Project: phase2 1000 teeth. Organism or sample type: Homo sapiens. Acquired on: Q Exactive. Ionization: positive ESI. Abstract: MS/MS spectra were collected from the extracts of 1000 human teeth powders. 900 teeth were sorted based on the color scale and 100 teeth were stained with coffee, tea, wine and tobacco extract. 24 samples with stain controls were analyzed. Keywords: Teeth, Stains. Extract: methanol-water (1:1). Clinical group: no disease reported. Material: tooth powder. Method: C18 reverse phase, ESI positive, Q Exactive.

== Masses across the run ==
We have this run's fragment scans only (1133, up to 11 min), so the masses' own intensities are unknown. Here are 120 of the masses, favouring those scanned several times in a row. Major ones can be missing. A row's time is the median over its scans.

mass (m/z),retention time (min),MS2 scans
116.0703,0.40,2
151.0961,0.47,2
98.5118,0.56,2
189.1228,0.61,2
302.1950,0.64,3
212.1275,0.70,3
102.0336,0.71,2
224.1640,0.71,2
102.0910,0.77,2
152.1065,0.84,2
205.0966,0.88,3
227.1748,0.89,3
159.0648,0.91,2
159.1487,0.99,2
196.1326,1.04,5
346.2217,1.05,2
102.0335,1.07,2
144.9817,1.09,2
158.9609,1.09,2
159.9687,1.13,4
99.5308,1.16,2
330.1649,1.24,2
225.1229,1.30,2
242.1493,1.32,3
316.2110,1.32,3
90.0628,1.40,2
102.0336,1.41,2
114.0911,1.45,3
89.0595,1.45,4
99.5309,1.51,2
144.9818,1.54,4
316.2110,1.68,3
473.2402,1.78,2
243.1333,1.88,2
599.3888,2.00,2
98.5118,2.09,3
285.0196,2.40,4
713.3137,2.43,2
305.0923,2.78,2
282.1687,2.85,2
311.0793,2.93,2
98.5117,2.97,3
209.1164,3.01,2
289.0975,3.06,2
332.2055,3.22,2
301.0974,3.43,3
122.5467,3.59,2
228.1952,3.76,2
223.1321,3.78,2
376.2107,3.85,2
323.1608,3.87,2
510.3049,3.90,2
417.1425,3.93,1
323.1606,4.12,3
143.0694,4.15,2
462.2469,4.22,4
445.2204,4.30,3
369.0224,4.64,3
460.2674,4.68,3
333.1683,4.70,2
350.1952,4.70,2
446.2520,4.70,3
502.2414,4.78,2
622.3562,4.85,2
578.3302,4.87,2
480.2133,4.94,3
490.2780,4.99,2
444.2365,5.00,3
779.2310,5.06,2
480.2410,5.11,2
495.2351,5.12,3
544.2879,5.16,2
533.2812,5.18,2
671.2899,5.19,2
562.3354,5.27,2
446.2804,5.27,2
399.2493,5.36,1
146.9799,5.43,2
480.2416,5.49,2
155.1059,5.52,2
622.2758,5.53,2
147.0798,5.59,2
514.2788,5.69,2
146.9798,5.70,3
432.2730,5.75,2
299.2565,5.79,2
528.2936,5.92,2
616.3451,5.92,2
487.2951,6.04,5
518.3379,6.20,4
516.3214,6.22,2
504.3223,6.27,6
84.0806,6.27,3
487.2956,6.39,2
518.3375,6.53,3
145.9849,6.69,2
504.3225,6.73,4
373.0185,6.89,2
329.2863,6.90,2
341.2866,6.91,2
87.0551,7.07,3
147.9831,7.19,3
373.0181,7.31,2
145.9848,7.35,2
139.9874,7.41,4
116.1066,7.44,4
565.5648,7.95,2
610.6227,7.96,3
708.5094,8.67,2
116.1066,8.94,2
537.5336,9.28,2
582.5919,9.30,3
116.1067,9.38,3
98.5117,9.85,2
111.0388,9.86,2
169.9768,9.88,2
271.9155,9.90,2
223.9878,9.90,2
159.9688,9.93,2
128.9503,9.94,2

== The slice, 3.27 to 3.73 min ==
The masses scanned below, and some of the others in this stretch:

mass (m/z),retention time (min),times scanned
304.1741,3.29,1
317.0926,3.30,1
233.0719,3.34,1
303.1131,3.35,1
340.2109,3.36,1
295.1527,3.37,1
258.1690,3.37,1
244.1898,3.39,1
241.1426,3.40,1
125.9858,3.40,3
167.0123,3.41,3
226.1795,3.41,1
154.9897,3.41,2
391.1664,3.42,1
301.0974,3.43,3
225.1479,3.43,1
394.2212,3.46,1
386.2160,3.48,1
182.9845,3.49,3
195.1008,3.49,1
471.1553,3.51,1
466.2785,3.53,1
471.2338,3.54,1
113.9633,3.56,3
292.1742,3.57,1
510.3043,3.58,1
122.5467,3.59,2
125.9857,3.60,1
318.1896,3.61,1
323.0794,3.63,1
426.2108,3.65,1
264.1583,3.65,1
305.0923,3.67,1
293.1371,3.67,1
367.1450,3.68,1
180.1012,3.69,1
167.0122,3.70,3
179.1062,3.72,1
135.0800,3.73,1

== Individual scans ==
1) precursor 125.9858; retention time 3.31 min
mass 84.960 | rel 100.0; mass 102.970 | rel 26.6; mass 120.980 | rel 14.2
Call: Likely calcium adduct ion: CaC3H4NO2+. Estimated probability 0.65.

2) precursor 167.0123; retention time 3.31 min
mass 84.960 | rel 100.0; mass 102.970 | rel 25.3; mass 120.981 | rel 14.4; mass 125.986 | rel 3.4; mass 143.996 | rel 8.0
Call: Likely inorganic or metal-containing ion. Estimated probability 0.80.

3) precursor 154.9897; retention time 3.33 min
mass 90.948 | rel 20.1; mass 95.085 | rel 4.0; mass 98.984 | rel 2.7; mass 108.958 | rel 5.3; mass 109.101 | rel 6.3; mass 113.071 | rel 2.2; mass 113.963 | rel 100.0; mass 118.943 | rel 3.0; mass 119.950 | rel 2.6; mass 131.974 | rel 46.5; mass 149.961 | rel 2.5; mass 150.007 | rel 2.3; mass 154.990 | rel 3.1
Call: Likely inorganic or metal-containing ion. Estimated probability 0.80.

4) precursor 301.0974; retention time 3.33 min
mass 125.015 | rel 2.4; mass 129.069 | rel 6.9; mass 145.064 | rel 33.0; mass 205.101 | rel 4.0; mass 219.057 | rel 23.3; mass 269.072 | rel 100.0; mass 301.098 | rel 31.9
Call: Likely calcium adduct ion: CaC15H19NO3+. Estimated probability 0.63.

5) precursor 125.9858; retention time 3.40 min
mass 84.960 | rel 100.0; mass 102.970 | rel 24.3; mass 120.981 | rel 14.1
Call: Likely calcium adduct ion: CaC3H4NO2+. Estimated probability 0.65.

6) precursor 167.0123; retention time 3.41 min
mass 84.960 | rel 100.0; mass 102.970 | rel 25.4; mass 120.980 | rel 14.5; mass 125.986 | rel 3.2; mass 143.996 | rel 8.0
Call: Likely inorganic or metal-containing ion. Estimated probability 0.80.

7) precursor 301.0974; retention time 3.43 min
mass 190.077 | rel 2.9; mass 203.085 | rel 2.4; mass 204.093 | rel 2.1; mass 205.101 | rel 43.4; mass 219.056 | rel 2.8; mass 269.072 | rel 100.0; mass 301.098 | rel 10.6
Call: Likely calcium adduct ion: CaC15H19NO3+. Estimated probability 0.63.

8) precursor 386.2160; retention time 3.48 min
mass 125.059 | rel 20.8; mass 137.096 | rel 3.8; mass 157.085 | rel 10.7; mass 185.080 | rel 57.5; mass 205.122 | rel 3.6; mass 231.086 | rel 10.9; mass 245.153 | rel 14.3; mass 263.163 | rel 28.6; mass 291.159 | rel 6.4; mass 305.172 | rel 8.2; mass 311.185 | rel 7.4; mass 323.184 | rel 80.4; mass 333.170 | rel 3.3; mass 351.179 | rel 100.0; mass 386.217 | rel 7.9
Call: Likely formula C19H28O7 ([M+NH4]+, ion C19H32NO7+). Estimated probability 0.99.
Fragment ions: 125.059: C7H9O2+ | 157.085: C8H13O3+ | 185.080: C9H13O4+ | 231.086: C10H15O6+ | 245.153: C16H21O2+ | 263.163: C16H23O3+ | 291.159: C17H23O4+ | 305.172: C18H25O4+ | 311.185: C17H27O5+ (loss of C2H5NO2) | 323.184: C18H27O5+ (loss of CH5NO2) | 351.179: C19H27O6+ (loss of H2O + NH3) | 386.217: C19H32NO7+ precursor

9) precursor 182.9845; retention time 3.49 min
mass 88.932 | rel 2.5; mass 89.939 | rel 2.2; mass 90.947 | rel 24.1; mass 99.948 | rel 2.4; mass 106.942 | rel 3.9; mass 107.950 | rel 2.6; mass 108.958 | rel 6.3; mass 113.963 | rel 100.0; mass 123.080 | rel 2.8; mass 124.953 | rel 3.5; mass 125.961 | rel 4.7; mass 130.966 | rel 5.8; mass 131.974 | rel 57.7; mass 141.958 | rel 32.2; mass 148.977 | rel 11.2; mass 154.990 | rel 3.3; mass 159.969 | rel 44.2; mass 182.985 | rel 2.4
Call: Likely iron adduct ion: FeC5H7N2O2+. Estimated probability 0.91.

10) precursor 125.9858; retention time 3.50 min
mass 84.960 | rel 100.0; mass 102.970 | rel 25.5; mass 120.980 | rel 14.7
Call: Likely calcium adduct ion: CaC3H4NO2+. Estimated probability 0.65.

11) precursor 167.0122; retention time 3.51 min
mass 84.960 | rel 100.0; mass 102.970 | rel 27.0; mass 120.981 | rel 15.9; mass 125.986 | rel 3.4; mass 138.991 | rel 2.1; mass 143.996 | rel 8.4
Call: Likely inorganic or metal-containing ion. Estimated probability 0.80.

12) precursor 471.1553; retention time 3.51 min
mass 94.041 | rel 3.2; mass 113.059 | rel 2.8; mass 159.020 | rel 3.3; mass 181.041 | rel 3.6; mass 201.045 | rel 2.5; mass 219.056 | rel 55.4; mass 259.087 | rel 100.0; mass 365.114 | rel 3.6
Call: Ranked ion formulas (unconfirmed): C25H28O7P+ 0.48.

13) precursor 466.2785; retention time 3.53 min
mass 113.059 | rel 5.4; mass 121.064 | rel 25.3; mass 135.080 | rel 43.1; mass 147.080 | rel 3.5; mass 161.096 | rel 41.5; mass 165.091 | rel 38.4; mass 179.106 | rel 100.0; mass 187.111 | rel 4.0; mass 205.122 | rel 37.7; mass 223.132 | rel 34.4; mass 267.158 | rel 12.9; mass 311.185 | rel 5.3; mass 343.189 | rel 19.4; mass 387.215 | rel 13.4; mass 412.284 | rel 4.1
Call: Tentatively CC(C)(c1ccc(OCCOCCO)cc1)c1ccc(OCCOCCO)c(CCO)c1 or a related isomer (C25H36O7, [M+NH4]+). Estimated probability 0.51.
Fragment ions: 113.059: C6H9O2+ | 121.064: C8H9O+ | 135.080: C9H11O+ | 161.096: C11H13O+ | 165.091: C10H13O2+ | 179.106: C11H15O2+ | 187.111: C13H15O+ | 205.122: C13H17O2+ | 223.132: C13H19O3+ | 267.158: C15H23O4+ | 311.185: C17H27O5+ | 387.215: C23H31O5+

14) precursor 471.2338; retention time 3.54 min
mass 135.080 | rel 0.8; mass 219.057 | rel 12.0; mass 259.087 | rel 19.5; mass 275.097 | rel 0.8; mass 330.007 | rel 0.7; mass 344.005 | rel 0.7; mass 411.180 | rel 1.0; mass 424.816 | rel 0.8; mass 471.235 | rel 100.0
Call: Elutes with scan 13, and together they fit one molecule, C25H36O7, as [M+NH4]+ there and [M+Na]+ here. The ion is then C25H36NaO7+.

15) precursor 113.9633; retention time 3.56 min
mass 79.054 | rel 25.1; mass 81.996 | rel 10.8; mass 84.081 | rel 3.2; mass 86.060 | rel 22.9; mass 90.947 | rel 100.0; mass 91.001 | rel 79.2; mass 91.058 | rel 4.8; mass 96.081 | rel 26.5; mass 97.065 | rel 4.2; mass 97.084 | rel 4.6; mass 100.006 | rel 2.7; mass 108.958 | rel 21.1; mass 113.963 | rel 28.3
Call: No confident match or formula.

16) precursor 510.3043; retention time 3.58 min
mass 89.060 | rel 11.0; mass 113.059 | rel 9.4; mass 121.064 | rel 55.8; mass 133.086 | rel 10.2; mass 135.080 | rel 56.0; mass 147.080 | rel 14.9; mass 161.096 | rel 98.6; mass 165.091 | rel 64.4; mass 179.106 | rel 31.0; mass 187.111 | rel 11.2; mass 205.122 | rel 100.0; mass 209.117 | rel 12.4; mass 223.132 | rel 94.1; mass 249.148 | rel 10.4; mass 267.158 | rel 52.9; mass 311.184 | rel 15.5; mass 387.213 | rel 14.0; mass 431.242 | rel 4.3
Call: Tentatively CC(C)(c1ccc(OCCOCCOCCO)cc1)c1ccc(OCCOCCOCCO)cc1 or a related isomer (C27H40O8, [M+NH4]+). Estimated probability 0.52.
Ranked candidates for C27H40O8 [M+NH4]+: CC(C)(c1ccc(OCCOCCOCCO)cc1)c1ccc(OCCOCCOCCO)cc1 36% | other 64%
Fragment ions: 113.059: C6H9O2+ | 121.064: C8H9O+ | 135.080: C9H11O+ | 147.080: C10H11O+ | 161.096: C11H13O+ | 165.091: C10H13O2+ | 179.106: C11H15O2+ | 187.111: C13H15O+ | 205.122: C13H17O2+ | 209.117: C12H17O3+ | 223.132: C13H19O3+ | 249.148: C15H21O3+ | 267.158: C15H23O4+ | 311.184: C17H27O5+ | 431.242: C25H35O6+

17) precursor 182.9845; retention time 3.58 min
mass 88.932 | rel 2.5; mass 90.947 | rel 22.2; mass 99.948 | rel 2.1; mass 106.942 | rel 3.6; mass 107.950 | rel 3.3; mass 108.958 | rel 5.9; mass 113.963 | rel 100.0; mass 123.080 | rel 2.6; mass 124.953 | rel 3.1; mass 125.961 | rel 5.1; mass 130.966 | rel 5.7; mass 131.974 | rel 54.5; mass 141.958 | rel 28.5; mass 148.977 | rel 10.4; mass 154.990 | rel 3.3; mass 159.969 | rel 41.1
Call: Likely iron adduct ion: FeC5H7N2O2+. Estimated probability 0.91.

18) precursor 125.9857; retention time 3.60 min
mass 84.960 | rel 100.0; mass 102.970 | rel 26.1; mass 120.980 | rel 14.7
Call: Likely calcium adduct ion: CaC3H4NO2+. Estimated probability 0.65.

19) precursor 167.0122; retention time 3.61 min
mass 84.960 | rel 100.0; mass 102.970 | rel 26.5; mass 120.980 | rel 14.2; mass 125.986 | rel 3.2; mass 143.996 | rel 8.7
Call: Likely inorganic or metal-containing ion. Estimated probability 0.80.

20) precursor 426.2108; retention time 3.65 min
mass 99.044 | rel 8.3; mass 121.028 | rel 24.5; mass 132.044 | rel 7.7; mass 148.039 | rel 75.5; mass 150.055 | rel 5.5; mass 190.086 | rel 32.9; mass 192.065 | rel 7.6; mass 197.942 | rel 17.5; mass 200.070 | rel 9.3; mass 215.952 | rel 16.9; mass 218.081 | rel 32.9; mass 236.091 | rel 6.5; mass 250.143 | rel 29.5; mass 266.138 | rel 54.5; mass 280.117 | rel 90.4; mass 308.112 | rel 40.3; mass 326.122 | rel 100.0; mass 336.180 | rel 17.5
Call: Best ion formula, uncertain: C21H32NO8+. Estimated probability 0.62.
Fragment ions: 99.044: C5H7O2+ | 121.028: C7H5O2+ | 132.044: C8H6NO+ | 148.039: C8H6NO2+ | 150.055: C8H8NO2+ | 190.086: C11H12NO2+ | 192.065: C10H10NO3+ | 200.070: C12H10NO2+ | 218.081: C12H12NO3+ | 236.091: C12H14NO4+ | 250.143: C14H20NO3+ | 266.138: C14H20NO4+ | 280.117: C14H18NO5+ | 308.112: C15H18NO6+ | 326.122: C15H20NO7+ | 336.180: C18H26NO5+ (loss of C3H6O3)

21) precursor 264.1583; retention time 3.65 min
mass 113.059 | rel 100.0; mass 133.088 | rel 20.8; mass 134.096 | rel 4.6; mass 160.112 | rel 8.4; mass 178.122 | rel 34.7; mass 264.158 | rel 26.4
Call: Composition C15H22NO3+; not identified further. Estimated probability 0.99.
Fragment ions: 113.059: C6H9O2+ | 134.096: C9H12N+ | 160.112: C11H14N+ | 178.122: C11H16NO+ (loss of C4H6O2) | 264.158: C15H22NO3+ precursor

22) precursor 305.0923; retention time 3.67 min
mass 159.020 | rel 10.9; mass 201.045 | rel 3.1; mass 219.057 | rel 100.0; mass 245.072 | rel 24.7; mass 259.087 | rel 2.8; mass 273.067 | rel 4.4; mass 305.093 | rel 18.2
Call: Likely formula C16H17O4P ([M+H]+, ion C16H18O4P+). Estimated probability 0.85.
Ranked candidates for C16H17O4P [M+H]+: COC(=O)C(C)OP(=O)(c1ccccc1)c1ccccc1 (in silico) 16% | other 84%
Fragment ions: 159.020: C6H8O3P+ | 273.067: C15H14O3P+ (loss of CH4O) | 305.093: C16H18O4P+ precursor

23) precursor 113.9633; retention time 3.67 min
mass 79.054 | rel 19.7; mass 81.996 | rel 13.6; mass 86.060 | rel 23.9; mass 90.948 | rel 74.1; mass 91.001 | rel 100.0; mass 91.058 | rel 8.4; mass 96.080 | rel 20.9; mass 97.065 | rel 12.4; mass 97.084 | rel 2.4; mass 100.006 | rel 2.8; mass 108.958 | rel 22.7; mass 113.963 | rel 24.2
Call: Unassigned.

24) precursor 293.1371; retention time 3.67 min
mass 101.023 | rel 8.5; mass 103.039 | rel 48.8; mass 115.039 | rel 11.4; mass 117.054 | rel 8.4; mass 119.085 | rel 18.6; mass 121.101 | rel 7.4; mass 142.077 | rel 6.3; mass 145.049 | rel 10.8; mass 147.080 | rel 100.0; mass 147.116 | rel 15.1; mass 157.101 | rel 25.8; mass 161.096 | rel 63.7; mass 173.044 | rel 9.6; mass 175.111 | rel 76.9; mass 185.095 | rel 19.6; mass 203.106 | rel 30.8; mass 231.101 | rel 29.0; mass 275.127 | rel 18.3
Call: Likely formula C16H20O5 ([M+H]+, ion C16H21O5+). Estimated probability 0.84.
Fragment ions: 101.023: C4H5O3+ | 103.039: C4H7O3+ | 115.039: C5H7O3+ | 117.054: C5H9O3+ | 119.085: C9H11+ | 121.101: C9H13+ | 145.049: C6H9O4+ | 147.080: C10H11O+ | 147.116: C11H15+ | 157.101: C12H13+ | 161.096: C11H13O+ | 173.044: C7H9O5+ | 175.111: C12H15O+ | 185.095: C13H13O+ | 203.106: C13H15O2+ (loss of C3H6O3) | 231.101: C14H15O3+ (loss of C2H6O2) | 275.127: C16H19O4+ (loss of H2O)

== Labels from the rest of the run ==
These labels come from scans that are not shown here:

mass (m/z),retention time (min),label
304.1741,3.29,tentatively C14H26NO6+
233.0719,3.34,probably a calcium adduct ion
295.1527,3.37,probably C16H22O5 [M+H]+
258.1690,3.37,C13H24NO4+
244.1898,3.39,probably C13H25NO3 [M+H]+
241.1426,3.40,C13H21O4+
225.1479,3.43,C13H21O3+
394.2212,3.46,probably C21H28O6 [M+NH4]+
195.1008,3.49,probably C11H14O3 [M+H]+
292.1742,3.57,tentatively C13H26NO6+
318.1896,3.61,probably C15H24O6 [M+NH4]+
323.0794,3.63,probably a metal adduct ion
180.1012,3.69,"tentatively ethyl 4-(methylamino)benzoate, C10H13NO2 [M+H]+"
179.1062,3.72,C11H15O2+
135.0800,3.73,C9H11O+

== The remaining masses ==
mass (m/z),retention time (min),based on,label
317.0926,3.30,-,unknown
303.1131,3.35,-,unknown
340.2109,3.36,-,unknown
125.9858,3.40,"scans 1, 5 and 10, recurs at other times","probably a calcium adduct ion (perhaps background, or a peak's tail)"
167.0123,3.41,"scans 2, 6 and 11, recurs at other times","probably an inorganic or metal-containing ion (perhaps background, or a peak's tail)"
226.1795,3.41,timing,probably [M+H-H2O]+ of the molecule that gives 244.1898 (C13H25NO3)
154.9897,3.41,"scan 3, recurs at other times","probably an inorganic or metal-containing ion (perhaps background, or a peak's tail)"
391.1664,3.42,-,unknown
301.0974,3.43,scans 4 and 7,probably a calcium adduct ion
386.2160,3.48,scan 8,probably C19H28O7 [M+NH4]+
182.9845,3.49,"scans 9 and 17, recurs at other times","probably an iron adduct ion (perhaps background, or a peak's tail)"
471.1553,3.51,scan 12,unknown
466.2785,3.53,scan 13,"tentatively CC(C)(c1ccc(OCCOCCO)cc1)c1ccc(OCCOCCO)c(CCO)c1 or an isomer, C25H36O7 [M+NH4]+, though it lies in a PEG-type series"
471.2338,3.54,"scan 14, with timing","probably [M+Na]+ of the molecule that gives 466.2785 (C25H36O7), though it lies in a PEG-type series"
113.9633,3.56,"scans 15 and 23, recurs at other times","unknown (perhaps background, or a peak's tail)"
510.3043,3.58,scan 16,"tentatively CC(C)(c1ccc(OCCOCCOCCO)cc1)c1ccc(OCCOCCOCCO)cc1 or an isomer, C27H40O8 [M+NH4]+, usually a lab contaminant"
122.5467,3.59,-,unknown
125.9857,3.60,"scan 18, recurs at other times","probably a calcium adduct ion (perhaps background, or a peak's tail)"
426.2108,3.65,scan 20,tentatively C21H32NO8+
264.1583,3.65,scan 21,C15H22NO3+
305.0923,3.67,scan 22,probably C16H17O4P [M+H]+
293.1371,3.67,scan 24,probably C16H20O5 [M+H]+
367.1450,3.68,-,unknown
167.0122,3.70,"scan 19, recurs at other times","probably an inorganic or metal-containing ion (perhaps background, or a peak's tail)"

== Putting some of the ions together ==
- At 3.39 min, 2 masses probably come from one molecule, C13H25NO3: 244.1898 [M+H]+ and 226.1795 [M+H-H2O]+.
- At 3.53 min, 2 masses probably come from one molecule, tentatively CC(C)(c1ccc(OCCOCCO)cc1)c1ccc(OCCOCCO)c(CCO)c1 or an isomer (C25H36O7), though it lies in a PEG-type series: 466.2785 [M+NH4]+ and 471.2338 [M+Na]+.